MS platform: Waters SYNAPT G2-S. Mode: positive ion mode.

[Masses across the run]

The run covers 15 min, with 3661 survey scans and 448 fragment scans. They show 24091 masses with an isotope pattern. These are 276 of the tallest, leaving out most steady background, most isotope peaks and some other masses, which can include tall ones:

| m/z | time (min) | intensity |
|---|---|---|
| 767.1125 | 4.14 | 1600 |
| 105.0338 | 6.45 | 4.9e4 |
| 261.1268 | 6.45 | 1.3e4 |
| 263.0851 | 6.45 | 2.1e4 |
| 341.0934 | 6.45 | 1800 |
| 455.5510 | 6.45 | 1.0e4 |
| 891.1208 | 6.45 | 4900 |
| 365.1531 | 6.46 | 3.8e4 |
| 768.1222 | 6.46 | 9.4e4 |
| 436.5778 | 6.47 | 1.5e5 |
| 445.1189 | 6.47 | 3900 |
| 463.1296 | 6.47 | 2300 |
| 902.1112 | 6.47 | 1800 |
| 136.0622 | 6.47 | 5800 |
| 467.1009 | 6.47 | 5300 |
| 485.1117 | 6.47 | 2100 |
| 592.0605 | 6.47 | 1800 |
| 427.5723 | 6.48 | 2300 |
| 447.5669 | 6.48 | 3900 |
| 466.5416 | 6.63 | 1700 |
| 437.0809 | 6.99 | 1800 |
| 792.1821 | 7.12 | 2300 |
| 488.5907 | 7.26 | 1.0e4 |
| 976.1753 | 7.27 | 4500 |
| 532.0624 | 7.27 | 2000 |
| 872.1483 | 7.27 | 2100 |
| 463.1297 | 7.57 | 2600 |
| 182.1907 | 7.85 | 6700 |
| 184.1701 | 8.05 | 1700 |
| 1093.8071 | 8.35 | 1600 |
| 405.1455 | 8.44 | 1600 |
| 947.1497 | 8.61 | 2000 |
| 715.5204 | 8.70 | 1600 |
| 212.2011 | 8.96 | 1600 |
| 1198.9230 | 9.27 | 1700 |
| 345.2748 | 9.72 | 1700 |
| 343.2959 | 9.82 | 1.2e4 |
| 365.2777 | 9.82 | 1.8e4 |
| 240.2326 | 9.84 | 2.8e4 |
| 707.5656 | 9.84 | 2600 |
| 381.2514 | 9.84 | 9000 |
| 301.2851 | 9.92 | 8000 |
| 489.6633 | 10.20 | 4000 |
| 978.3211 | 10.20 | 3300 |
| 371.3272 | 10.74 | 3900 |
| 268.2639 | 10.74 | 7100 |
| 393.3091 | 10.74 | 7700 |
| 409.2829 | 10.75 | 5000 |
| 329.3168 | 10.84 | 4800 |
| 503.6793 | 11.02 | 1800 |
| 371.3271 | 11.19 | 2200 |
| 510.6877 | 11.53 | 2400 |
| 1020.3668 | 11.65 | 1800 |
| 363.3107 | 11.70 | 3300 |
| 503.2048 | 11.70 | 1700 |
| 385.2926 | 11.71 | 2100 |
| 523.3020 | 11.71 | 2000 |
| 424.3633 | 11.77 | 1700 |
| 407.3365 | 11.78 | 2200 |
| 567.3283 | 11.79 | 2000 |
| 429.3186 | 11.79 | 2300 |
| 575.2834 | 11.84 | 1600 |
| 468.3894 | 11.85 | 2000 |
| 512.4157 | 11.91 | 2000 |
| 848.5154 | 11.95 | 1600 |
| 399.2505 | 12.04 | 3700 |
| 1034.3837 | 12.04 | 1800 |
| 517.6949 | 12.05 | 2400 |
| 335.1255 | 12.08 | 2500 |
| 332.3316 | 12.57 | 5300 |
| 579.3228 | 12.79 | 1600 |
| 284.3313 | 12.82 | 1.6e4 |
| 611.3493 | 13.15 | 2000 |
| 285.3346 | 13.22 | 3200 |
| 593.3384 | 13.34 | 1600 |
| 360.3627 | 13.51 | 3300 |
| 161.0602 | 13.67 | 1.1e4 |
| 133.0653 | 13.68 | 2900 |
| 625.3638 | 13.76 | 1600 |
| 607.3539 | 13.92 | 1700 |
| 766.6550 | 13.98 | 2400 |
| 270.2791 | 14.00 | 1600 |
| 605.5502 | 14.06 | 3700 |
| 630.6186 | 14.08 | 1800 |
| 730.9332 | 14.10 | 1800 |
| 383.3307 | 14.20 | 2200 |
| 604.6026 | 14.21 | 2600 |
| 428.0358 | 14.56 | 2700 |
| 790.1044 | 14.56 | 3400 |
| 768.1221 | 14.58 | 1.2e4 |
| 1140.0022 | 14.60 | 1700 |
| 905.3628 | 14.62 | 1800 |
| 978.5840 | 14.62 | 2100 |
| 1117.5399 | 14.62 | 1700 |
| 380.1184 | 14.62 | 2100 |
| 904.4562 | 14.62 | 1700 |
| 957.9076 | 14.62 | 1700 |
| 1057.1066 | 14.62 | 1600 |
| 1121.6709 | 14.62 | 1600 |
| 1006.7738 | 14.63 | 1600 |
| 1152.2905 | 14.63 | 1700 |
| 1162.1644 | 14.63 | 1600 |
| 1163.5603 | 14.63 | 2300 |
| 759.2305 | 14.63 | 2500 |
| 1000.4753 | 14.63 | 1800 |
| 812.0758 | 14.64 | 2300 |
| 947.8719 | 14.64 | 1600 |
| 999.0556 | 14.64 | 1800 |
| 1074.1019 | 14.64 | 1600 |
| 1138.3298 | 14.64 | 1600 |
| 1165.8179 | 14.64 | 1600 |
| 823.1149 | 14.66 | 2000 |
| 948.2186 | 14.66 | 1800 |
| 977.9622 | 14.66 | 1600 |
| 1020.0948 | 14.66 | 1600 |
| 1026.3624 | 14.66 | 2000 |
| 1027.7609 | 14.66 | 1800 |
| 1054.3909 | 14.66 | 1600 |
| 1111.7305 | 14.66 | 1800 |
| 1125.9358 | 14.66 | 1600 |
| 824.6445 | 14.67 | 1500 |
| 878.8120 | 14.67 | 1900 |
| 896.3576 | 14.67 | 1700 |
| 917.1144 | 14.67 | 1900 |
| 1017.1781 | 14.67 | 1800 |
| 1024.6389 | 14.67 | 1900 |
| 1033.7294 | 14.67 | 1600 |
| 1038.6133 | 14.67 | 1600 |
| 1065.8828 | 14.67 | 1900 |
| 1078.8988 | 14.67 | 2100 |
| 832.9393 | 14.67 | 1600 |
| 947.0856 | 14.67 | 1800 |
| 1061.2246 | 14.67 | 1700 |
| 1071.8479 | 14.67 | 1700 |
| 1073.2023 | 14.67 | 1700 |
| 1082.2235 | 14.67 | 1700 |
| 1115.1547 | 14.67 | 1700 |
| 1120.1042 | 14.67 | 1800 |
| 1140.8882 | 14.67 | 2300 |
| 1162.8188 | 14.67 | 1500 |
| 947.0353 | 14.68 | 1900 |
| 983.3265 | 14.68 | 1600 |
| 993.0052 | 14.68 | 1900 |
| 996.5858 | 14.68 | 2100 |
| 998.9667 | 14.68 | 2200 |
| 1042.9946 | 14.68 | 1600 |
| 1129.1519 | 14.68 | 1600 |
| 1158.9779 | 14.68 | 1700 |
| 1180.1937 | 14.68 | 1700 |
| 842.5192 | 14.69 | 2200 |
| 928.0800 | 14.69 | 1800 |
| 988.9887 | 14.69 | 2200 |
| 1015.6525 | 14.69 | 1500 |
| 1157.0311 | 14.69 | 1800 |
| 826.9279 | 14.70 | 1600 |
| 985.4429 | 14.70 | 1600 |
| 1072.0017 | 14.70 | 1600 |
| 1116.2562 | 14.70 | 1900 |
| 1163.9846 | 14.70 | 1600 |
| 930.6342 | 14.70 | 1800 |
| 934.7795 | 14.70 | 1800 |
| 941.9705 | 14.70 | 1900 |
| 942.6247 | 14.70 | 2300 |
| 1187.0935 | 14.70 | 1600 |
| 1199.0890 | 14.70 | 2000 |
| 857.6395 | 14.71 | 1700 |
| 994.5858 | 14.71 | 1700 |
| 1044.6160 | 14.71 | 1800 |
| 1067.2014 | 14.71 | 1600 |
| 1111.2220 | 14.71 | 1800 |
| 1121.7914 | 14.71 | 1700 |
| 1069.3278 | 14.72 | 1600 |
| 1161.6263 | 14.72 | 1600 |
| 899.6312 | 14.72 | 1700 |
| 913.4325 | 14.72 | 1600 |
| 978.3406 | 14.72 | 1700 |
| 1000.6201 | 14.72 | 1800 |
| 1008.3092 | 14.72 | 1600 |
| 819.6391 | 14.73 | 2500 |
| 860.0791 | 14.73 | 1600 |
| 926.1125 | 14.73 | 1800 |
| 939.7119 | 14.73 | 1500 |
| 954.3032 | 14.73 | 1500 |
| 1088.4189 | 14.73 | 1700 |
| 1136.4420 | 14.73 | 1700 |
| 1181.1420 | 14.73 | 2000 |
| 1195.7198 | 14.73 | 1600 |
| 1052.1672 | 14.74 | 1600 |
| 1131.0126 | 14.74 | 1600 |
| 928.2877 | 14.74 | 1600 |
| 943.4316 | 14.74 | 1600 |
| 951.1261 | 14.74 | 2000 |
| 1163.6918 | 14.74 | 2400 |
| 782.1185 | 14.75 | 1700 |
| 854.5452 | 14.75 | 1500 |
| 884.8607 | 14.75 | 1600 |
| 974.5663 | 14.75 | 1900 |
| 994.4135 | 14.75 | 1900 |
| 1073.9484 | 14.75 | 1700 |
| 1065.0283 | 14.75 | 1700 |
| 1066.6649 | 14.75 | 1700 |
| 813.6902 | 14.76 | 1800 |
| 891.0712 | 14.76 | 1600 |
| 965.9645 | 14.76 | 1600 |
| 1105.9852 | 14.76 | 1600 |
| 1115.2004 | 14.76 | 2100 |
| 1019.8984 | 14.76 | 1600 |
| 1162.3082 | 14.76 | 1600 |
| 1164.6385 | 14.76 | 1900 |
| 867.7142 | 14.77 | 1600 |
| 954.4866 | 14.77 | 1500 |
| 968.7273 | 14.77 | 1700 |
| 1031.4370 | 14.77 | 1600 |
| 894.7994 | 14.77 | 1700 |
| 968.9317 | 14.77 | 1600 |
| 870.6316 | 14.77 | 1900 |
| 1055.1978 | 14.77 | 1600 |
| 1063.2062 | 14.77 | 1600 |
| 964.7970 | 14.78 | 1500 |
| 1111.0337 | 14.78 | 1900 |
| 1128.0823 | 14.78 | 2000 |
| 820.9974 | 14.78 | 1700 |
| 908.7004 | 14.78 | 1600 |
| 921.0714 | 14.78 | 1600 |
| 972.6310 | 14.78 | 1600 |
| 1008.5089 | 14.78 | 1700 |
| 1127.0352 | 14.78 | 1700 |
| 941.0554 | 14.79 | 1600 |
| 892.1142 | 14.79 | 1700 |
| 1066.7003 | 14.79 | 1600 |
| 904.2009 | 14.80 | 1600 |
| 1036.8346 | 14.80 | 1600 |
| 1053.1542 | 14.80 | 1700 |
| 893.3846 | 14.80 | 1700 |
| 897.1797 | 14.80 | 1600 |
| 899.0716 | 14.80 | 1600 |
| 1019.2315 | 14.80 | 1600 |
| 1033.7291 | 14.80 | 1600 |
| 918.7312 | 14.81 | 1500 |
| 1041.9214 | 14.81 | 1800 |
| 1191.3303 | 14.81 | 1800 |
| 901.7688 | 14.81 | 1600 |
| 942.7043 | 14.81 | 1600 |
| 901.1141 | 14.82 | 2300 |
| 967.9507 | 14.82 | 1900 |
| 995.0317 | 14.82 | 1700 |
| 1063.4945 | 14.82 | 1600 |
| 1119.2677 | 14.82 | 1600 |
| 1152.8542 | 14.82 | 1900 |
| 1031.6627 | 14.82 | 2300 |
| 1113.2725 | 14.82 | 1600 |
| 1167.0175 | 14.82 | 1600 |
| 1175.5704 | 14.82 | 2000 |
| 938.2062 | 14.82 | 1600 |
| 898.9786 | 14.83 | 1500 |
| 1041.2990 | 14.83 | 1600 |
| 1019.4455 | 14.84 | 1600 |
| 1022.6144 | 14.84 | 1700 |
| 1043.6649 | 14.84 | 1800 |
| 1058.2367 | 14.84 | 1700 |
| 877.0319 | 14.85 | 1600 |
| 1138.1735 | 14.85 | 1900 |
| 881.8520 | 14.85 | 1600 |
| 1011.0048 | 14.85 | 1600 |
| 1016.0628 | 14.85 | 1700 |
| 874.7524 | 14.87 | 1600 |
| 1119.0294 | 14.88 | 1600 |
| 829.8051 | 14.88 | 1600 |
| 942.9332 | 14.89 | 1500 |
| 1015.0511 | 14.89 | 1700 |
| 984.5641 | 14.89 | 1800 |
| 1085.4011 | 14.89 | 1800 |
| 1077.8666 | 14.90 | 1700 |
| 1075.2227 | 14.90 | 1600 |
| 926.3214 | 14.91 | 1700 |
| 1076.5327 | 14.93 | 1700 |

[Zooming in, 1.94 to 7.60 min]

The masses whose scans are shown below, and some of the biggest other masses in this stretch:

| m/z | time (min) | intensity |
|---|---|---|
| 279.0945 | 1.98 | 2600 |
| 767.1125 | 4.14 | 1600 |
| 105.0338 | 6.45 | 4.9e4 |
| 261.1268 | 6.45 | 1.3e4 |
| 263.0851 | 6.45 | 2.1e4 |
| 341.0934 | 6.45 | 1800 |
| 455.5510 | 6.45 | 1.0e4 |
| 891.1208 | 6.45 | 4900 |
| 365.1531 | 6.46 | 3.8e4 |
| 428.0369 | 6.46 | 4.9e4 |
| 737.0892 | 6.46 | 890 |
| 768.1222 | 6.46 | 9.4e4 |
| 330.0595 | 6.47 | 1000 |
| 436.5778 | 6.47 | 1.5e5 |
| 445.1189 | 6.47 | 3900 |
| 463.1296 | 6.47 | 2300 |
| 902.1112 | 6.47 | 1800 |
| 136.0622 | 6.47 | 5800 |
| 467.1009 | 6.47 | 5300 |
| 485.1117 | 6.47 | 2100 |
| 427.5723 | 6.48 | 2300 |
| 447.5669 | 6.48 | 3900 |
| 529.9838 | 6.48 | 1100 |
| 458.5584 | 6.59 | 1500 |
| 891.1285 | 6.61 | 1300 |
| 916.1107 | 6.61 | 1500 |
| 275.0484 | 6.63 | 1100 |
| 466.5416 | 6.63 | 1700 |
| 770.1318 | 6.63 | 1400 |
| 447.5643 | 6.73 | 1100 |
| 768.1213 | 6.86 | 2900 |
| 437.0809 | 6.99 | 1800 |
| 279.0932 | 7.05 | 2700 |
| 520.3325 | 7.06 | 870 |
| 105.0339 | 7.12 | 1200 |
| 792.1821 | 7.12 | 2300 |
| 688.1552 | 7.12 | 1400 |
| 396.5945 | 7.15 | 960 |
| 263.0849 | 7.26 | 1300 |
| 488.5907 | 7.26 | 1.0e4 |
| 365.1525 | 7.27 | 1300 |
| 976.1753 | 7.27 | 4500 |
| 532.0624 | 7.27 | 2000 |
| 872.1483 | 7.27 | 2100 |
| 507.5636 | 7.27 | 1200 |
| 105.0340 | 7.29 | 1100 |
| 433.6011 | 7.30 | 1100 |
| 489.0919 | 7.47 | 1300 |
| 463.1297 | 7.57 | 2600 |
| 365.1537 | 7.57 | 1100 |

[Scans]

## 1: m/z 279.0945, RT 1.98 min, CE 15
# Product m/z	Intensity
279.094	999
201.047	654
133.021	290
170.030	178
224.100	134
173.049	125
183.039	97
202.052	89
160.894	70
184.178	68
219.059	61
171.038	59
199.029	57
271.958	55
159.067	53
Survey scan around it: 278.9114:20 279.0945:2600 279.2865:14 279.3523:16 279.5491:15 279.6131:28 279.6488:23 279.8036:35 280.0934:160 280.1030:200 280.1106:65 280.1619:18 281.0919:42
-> Triphenylphosphine oxide, O=P(c1ccccc1)(c1ccccc1)c1ccccc1; C18H15OP, [M+H]+. No standard was run. Confidence 0.95. Likely class: Benzene and substituted derivatives.
Peaks: 199.029 C12H8OP+ (C6H8 lost) | 201.047 C12H10OP+ (C6H6 lost) | 279.094 C18H16OP+ precursor
Structure candidates for C18H15OP [M+H]+, most likely first: Triphenylphosphine oxide, O=P(c1ccccc1)(c1ccccc1)c1ccccc1 (95%) | not listed (5%)

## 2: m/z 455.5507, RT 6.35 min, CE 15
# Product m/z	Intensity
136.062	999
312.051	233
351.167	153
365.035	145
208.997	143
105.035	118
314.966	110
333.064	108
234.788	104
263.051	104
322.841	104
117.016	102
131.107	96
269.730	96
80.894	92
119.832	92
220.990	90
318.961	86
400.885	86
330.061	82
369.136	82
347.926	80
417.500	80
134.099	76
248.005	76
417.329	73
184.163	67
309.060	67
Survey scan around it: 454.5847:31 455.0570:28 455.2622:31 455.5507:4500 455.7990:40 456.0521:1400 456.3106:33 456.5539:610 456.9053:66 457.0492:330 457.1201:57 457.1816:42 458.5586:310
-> Likely multiply charged ion. This ion alone may not settle the call. Confidence 0.90.

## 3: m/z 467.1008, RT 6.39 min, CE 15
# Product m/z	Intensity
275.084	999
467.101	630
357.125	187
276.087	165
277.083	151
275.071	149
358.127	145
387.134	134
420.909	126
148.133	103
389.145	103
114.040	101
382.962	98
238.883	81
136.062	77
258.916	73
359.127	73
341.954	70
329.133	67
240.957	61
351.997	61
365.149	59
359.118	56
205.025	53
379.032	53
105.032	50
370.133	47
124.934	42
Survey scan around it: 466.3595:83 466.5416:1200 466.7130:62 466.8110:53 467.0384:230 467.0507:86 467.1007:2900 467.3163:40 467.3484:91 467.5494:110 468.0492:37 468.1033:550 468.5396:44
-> Neutral losses: HPO3 to 387.134. No formula scored well. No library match.

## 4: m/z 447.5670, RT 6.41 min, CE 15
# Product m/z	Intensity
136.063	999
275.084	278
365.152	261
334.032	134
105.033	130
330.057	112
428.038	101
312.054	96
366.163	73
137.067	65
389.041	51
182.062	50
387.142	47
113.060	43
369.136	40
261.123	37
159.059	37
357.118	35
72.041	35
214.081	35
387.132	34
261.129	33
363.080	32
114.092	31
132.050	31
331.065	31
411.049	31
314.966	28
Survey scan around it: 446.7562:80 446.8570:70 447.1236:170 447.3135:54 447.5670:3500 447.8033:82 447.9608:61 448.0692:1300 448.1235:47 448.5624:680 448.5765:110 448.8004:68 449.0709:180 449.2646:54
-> Likely multiply charged ion. This ion alone may not settle the call. Confidence 0.90.

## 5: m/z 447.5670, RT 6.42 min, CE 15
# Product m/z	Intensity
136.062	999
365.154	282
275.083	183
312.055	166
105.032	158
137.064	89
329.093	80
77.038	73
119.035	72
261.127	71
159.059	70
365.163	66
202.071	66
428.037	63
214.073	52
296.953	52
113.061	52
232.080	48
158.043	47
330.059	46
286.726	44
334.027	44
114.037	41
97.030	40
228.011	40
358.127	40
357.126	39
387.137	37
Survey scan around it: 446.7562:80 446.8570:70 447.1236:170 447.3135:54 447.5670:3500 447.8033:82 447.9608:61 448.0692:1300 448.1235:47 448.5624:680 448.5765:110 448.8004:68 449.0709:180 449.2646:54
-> Likely multiply charged ion. This ion alone may not settle the call. Confidence 0.90.

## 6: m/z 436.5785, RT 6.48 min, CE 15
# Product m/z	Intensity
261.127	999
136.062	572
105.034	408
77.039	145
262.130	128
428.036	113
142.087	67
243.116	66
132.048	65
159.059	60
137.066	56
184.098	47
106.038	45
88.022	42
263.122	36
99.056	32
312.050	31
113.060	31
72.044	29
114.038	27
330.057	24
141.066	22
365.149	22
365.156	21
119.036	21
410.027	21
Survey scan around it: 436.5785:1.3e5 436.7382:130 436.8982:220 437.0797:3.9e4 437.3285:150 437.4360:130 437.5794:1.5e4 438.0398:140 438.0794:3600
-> Likely multiply charged ion. This ion alone may not settle the call. Confidence 0.90.

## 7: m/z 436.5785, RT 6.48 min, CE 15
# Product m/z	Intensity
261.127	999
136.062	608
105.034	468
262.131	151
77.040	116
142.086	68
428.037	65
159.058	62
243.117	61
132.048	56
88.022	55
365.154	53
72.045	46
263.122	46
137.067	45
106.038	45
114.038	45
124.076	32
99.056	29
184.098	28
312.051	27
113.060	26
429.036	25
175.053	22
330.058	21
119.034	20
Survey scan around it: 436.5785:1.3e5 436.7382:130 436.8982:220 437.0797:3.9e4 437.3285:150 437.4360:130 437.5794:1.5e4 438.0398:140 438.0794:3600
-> Likely multiply charged ion. This ion alone may not settle the call. Confidence 0.90.

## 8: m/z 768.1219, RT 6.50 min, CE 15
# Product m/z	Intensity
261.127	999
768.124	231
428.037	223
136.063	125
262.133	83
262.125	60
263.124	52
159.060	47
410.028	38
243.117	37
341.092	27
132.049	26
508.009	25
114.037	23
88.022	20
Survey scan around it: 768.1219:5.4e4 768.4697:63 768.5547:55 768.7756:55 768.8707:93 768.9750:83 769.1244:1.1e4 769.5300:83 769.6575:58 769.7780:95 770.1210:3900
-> Likely formula C21H36N7O16P3S ([M+H]+, ion C21H37N7O16P3S+). Confidence 0.97. Likely class: Purine nucleotides.
Peaks: 159.060 C6H11N2OS+ | 768.124 C21H37N7O16P3S+ precursor

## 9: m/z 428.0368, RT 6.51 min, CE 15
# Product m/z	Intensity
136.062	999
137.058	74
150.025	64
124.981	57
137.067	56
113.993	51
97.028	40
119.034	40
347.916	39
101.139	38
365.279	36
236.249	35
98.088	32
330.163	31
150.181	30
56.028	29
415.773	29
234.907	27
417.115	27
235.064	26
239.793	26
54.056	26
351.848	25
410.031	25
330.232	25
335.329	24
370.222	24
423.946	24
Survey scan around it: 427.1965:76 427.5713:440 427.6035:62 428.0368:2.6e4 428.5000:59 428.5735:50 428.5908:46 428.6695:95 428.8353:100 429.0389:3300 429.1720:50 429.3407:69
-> Elutes with scan 8, which has this ion among its fragments, so it may be a piece formed before the scan. From this scan alone: The ion is C10H16N5O10P2+. Confidence 0.95.
Structure candidates for C10H15N5O10P2 [M+H]+, most likely first: adenosine-2'-5'-diphosphate, Nc1ncnc2c1ncn2C1OC(COP(=O)(O)O)C(O)C1OP(=O)(O)O (10%) | Adenosine 5'-diphosphate, Nc1ncnc2c1ncn2C1OC(COP(=O)(O)OP(=O)(O)O)C(O)C1O (4%) | Adenosine 3',5'-diphosphate, Nc1ncnc2c1ncn2C1OC(COP(=O)(O)O)C(OP(=O)(O)O)C1O (3%) | not listed (83%)

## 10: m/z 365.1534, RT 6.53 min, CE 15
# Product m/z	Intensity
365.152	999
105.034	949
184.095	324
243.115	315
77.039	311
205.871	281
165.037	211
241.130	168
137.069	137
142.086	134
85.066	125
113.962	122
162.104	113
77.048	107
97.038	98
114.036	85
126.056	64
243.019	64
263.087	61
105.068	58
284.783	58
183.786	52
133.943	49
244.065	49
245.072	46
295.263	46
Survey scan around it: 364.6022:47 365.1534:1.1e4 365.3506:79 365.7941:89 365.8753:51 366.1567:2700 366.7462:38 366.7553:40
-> Ranked ion formulas (unconfirmed): C18H25N2O4S+, score 0.11; C14H25N2O9+, score 0.11; C12H26N2NaO9+, score 0.11. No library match.

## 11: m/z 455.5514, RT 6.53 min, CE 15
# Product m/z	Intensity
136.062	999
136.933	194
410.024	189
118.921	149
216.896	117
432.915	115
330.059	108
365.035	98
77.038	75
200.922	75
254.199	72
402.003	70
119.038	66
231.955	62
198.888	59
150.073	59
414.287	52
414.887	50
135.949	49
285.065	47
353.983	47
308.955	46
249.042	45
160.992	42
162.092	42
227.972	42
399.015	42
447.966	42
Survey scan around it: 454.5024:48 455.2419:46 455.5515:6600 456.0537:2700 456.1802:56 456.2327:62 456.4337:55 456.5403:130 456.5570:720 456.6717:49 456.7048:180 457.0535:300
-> Likely multiply charged ion. This ion alone may not settle the call. Confidence 0.90.

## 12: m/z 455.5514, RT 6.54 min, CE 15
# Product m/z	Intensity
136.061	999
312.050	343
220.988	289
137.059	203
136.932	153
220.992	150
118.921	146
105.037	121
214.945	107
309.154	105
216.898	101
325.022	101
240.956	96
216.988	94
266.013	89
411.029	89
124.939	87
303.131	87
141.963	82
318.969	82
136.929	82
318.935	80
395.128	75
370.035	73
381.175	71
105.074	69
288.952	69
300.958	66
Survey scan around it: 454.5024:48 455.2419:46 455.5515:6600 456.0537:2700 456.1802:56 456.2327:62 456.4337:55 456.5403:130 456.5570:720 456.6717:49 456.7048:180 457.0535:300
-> Likely multiply charged ion. This ion alone may not settle the call. Confidence 0.90.

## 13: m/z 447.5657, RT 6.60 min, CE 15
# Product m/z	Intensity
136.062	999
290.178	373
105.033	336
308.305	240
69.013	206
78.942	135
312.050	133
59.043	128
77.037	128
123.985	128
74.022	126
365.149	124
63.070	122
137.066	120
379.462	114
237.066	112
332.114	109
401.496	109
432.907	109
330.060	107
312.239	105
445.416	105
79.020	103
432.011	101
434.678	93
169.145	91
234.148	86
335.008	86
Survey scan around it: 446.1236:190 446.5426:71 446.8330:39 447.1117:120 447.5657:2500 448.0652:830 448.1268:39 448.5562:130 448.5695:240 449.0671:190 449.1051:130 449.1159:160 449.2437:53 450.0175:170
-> Likely multiply charged ion. This ion alone may not settle the call. Confidence 0.90.

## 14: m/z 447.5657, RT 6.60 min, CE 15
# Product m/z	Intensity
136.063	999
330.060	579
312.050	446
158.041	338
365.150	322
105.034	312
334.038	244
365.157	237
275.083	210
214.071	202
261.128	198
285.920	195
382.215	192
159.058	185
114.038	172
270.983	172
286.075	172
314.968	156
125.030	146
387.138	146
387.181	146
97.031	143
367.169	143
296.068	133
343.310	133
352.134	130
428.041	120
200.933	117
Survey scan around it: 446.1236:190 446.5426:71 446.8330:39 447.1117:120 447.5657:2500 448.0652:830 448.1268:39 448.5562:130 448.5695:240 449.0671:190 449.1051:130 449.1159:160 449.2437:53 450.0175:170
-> Likely multiply charged ion. This ion alone may not settle the call. Confidence 0.90.

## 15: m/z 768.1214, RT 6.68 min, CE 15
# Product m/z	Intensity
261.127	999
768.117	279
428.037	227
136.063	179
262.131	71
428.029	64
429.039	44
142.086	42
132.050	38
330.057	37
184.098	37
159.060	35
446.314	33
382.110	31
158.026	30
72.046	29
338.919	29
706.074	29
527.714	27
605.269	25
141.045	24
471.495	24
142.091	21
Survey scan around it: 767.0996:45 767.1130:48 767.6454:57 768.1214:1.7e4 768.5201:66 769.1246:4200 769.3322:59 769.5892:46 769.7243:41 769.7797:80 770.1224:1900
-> Likely formula C21H36N7O16P3S ([M+H]+, ion C21H37N7O16P3S+). Confidence 0.94. Likely class: Purine nucleotides.

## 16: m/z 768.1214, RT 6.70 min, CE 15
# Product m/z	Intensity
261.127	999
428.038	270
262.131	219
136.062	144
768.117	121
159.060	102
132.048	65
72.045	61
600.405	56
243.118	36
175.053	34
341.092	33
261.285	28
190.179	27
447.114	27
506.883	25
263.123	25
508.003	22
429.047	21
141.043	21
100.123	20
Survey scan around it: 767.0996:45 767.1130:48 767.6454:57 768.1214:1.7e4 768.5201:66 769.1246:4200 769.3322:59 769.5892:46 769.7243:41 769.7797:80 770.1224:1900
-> Likely formula C21H36N7O16P3S ([M+H]+, ion C21H37N7O16P3S+). Confidence 0.95. Likely class: Purine nucleotides.
Peaks: 72.045 C3H6NO+ | 132.048 C5H10NOS+ | 768.117 C21H37N7O16P3S+ precursor

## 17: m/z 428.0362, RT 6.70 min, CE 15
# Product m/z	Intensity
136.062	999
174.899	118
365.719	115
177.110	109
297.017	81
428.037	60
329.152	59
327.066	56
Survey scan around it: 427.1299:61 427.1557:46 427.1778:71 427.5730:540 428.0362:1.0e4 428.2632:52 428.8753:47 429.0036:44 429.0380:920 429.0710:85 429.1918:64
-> This mass peaks at the same time as that of scan 8, which has this ion among its fragments, so it may be a piece formed before the scan. From this scan alone: Ion formula probably C10H16N5O10P2+. Confidence 0.57.
Structure candidates for C10H15N5O10P2 [M+H]+, most likely first: adenosine-2'-5'-diphosphate, Nc1ncnc2c1ncn2C1OC(COP(=O)(O)O)C(O)C1OP(=O)(O)O (11%) | Adenosine 3',5'-diphosphate, Nc1ncnc2c1ncn2C1OC(COP(=O)(O)O)C(OP(=O)(O)O)C1O (4%) | Adenosine 5'-diphosphate, Nc1ncnc2c1ncn2C1OC(COP(=O)(O)OP(=O)(O)O)C(O)C1O (4%) | not listed (81%)

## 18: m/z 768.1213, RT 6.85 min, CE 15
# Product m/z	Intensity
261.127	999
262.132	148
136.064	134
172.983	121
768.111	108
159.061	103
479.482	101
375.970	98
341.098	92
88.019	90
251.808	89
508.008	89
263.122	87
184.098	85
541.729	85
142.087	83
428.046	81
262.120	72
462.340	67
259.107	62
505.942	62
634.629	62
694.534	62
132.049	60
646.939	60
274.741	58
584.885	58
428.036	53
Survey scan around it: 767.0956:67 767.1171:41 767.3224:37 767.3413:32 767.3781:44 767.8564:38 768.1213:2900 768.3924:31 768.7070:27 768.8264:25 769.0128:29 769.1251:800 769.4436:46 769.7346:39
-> [M+H]+ of C21H36N7O16P3S, probably Coenzyme a, CC(C)(COP(=O)(O)OP(=O)(O)OCC1OC(n2cnc3c(N)ncnc32)C(O)C1OP(=O)(O)O)C(O)C(=O)NCCC(=O)NCCS. Confidence 0.77. Likely class: Purine nucleotides.
Peaks: 132.049 C5H10NOS+ | 142.087 C7H12NO2+ | 768.111 C21H37N7O16P3S+ precursor
Structure candidates for C21H36N7O16P3S [M+H]+, most likely first: Coenzyme a, CC(C)(COP(=O)(O)OP(=O)(O)OCC1OC(n2cnc3c(N)ncnc32)C(O)C1OP(=O)(O)O)C(O)C(=O)NCCC(=O)NCCS (77%) | CC(C)(COP(=O)(O)OP(=O)(O)OCC1OC(n2cnc3c(N)ncnc32)C(OP(=O)(O)O)C1O)C(O)C(=O)NCCC(=O)NCCS (8%) | CC(C)(COP(=O)(OCC1OC(n2cnc3c(N)ncnc32)C(O)C1OP(=O)(O)O)OP(=O)(O)O)C(O)C(=O)NCCC(=O)NCCS (7%) | CC(C)(CC(O)C(=O)NCCC(=O)NCCS)OP(=O)(O)OP(=O)(O)OCC1OC(n2cnc3c(N)ncnc32)C(O)C1OP(=O)(O)O (6%) | not listed (2%)

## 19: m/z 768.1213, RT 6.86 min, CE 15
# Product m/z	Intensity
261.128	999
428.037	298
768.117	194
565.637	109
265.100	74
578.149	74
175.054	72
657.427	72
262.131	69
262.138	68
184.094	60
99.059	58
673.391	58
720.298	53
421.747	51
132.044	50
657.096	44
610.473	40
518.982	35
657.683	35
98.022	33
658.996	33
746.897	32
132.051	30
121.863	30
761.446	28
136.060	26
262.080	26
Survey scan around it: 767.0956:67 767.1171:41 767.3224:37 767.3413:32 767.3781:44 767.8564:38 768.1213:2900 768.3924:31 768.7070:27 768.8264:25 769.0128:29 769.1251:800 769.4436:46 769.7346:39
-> [M+H]+ of C21H36N7O16P3S; best candidate, uncertain: Coenzyme a, CC(C)(COP(=O)(O)OP(=O)(O)OCC1OC(n2cnc3c(N)ncnc32)C(O)C1OP(=O)(O)O)C(O)C(=O)NCCC(=O)NCCS. Confidence 0.54. Likely class: Purine nucleotides.
Structure candidates for C21H36N7O16P3S [M+H]+, most likely first: Coenzyme a, CC(C)(COP(=O)(O)OP(=O)(O)OCC1OC(n2cnc3c(N)ncnc32)C(O)C1OP(=O)(O)O)C(O)C(=O)NCCC(=O)NCCS (54%) | CC(C)(COP(=O)(O)OP(=O)(O)OCC1OC(n2cnc3c(N)ncnc32)C(OP(=O)(O)O)C1O)C(O)C(=O)NCCC(=O)NCCS (31%) | CC(C)(CC(O)C(=O)NCCC(=O)NCCS)OP(=O)(O)OP(=O)(O)OCC1OC(n2cnc3c(N)ncnc32)C(O)C1OP(=O)(O)O (7%) | not listed (8%)

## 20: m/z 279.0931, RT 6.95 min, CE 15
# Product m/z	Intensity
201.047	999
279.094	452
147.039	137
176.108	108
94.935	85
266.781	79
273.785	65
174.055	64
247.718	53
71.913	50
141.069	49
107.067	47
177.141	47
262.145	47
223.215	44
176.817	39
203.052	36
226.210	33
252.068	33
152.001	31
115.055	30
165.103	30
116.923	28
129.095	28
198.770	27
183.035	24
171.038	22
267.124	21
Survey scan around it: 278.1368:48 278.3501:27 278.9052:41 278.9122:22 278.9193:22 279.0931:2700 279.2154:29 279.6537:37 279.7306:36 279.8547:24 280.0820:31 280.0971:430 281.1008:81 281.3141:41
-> [M+H]+ of C18H15OP; best candidate, uncertain: Triphenylphosphine oxide, O=P(c1ccccc1)(c1ccccc1)c1ccccc1. Confidence 0.61. Likely class: Benzene and substituted derivatives.
Peaks: 201.047 C12H10OP+ (C6H6 lost) | 279.094 C18H16OP+ precursor
Structure candidates for C18H15OP [M+H]+, most likely first: Triphenylphosphine oxide, O=P(c1ccccc1)(c1ccccc1)c1ccccc1 (61%) | 4-diphenylphosphanylphenol, Oc1ccc(P(c2ccccc2)c2ccccc2)cc1 (4%) | not listed (35%)

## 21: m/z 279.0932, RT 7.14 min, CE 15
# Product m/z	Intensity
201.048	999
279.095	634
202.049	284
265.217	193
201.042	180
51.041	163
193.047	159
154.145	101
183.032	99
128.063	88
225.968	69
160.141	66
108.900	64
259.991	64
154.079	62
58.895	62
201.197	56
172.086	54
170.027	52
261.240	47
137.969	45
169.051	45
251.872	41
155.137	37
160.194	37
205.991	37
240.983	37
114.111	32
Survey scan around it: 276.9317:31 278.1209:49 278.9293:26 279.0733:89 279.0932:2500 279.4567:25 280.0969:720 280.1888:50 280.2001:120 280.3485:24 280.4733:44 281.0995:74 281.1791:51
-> The ion is C18H16OP+. A better scan would help confirm this.

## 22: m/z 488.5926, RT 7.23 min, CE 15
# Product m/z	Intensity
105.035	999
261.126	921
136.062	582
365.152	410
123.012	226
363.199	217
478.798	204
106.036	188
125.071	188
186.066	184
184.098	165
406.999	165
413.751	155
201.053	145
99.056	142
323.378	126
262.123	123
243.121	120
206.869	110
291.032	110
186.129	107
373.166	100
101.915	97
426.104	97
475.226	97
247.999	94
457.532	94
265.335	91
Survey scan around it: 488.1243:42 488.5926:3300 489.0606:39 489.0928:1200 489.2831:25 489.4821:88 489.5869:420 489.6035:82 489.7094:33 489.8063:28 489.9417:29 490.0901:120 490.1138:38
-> Likely multiply charged ion. This ion alone may not settle the call. Confidence 0.90.

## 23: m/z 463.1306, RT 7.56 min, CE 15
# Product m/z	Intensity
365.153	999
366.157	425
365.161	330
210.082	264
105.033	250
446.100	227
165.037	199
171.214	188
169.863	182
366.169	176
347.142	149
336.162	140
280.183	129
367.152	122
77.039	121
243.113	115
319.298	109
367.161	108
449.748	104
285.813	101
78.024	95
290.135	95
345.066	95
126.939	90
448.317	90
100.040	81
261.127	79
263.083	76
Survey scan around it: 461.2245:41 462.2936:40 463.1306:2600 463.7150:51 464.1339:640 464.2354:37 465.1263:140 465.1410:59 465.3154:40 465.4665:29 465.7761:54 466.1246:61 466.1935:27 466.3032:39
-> Neutral losses: NH3 to 446.100, H3PO4 to 365.153. No formula scored well. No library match.

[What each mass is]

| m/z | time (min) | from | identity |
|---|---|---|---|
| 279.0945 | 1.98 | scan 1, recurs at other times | Triphenylphosphine oxide, C18H15OP [M+H]+, usually a lab contaminant (perhaps background, or a peak's tail) |
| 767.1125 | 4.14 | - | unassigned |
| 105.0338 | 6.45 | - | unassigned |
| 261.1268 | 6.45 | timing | probably an in-source fragment of the molecule that gives 768.1222 (C21H36N7O16P3S) |
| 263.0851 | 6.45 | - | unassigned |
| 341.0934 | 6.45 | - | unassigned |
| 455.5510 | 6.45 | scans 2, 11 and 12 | probably a multiply charged ion |
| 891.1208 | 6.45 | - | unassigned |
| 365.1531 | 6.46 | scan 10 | unassigned |
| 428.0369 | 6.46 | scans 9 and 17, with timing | C10H16N5O10P2+, probably an in-source fragment of the molecule that gives 768.1222 (C21H36N7O16P3S) |
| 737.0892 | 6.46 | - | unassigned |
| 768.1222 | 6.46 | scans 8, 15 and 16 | probably C21H36N7O16P3S [M+H]+ |
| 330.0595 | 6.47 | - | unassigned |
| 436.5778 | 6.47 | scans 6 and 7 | probably a multiply charged ion |
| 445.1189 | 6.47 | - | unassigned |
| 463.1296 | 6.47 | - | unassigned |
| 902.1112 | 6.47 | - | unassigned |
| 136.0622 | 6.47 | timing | probably an in-source fragment of the molecule that gives 768.1222 (C21H36N7O16P3S) |
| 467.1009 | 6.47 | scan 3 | unassigned |
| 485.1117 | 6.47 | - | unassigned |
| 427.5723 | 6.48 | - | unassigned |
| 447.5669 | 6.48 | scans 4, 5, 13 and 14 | probably a multiply charged ion |
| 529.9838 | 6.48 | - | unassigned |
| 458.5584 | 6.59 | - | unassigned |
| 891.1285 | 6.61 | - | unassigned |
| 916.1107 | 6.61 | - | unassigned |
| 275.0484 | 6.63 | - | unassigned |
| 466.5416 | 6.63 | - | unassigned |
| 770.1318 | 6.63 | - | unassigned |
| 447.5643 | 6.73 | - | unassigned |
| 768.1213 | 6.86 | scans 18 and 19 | likely Coenzyme a, C21H36N7O16P3S [M+H]+ |
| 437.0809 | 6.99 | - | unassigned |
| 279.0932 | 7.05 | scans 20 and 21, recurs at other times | tentatively Triphenylphosphine oxide, C18H15OP [M+H]+, usually a lab contaminant (perhaps background, or a peak's tail) |
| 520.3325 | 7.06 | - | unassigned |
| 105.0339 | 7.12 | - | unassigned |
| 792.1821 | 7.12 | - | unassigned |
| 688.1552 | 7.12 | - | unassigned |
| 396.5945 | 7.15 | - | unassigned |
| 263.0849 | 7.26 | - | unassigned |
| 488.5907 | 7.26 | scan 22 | probably a multiply charged ion |
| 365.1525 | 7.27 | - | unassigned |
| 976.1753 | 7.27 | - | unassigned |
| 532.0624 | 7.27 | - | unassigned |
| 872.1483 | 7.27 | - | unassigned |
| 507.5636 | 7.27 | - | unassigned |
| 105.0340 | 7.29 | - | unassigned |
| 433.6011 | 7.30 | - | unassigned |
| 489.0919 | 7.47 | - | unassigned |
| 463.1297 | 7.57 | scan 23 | unassigned |
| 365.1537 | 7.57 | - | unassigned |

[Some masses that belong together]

- At 6.46 min, 4 masses probably come from one molecule, C21H36N7O16P3S: 768.1222 [M+H]+, 136.0622 fragment, 261.1268 fragment and 428.0369 fragment.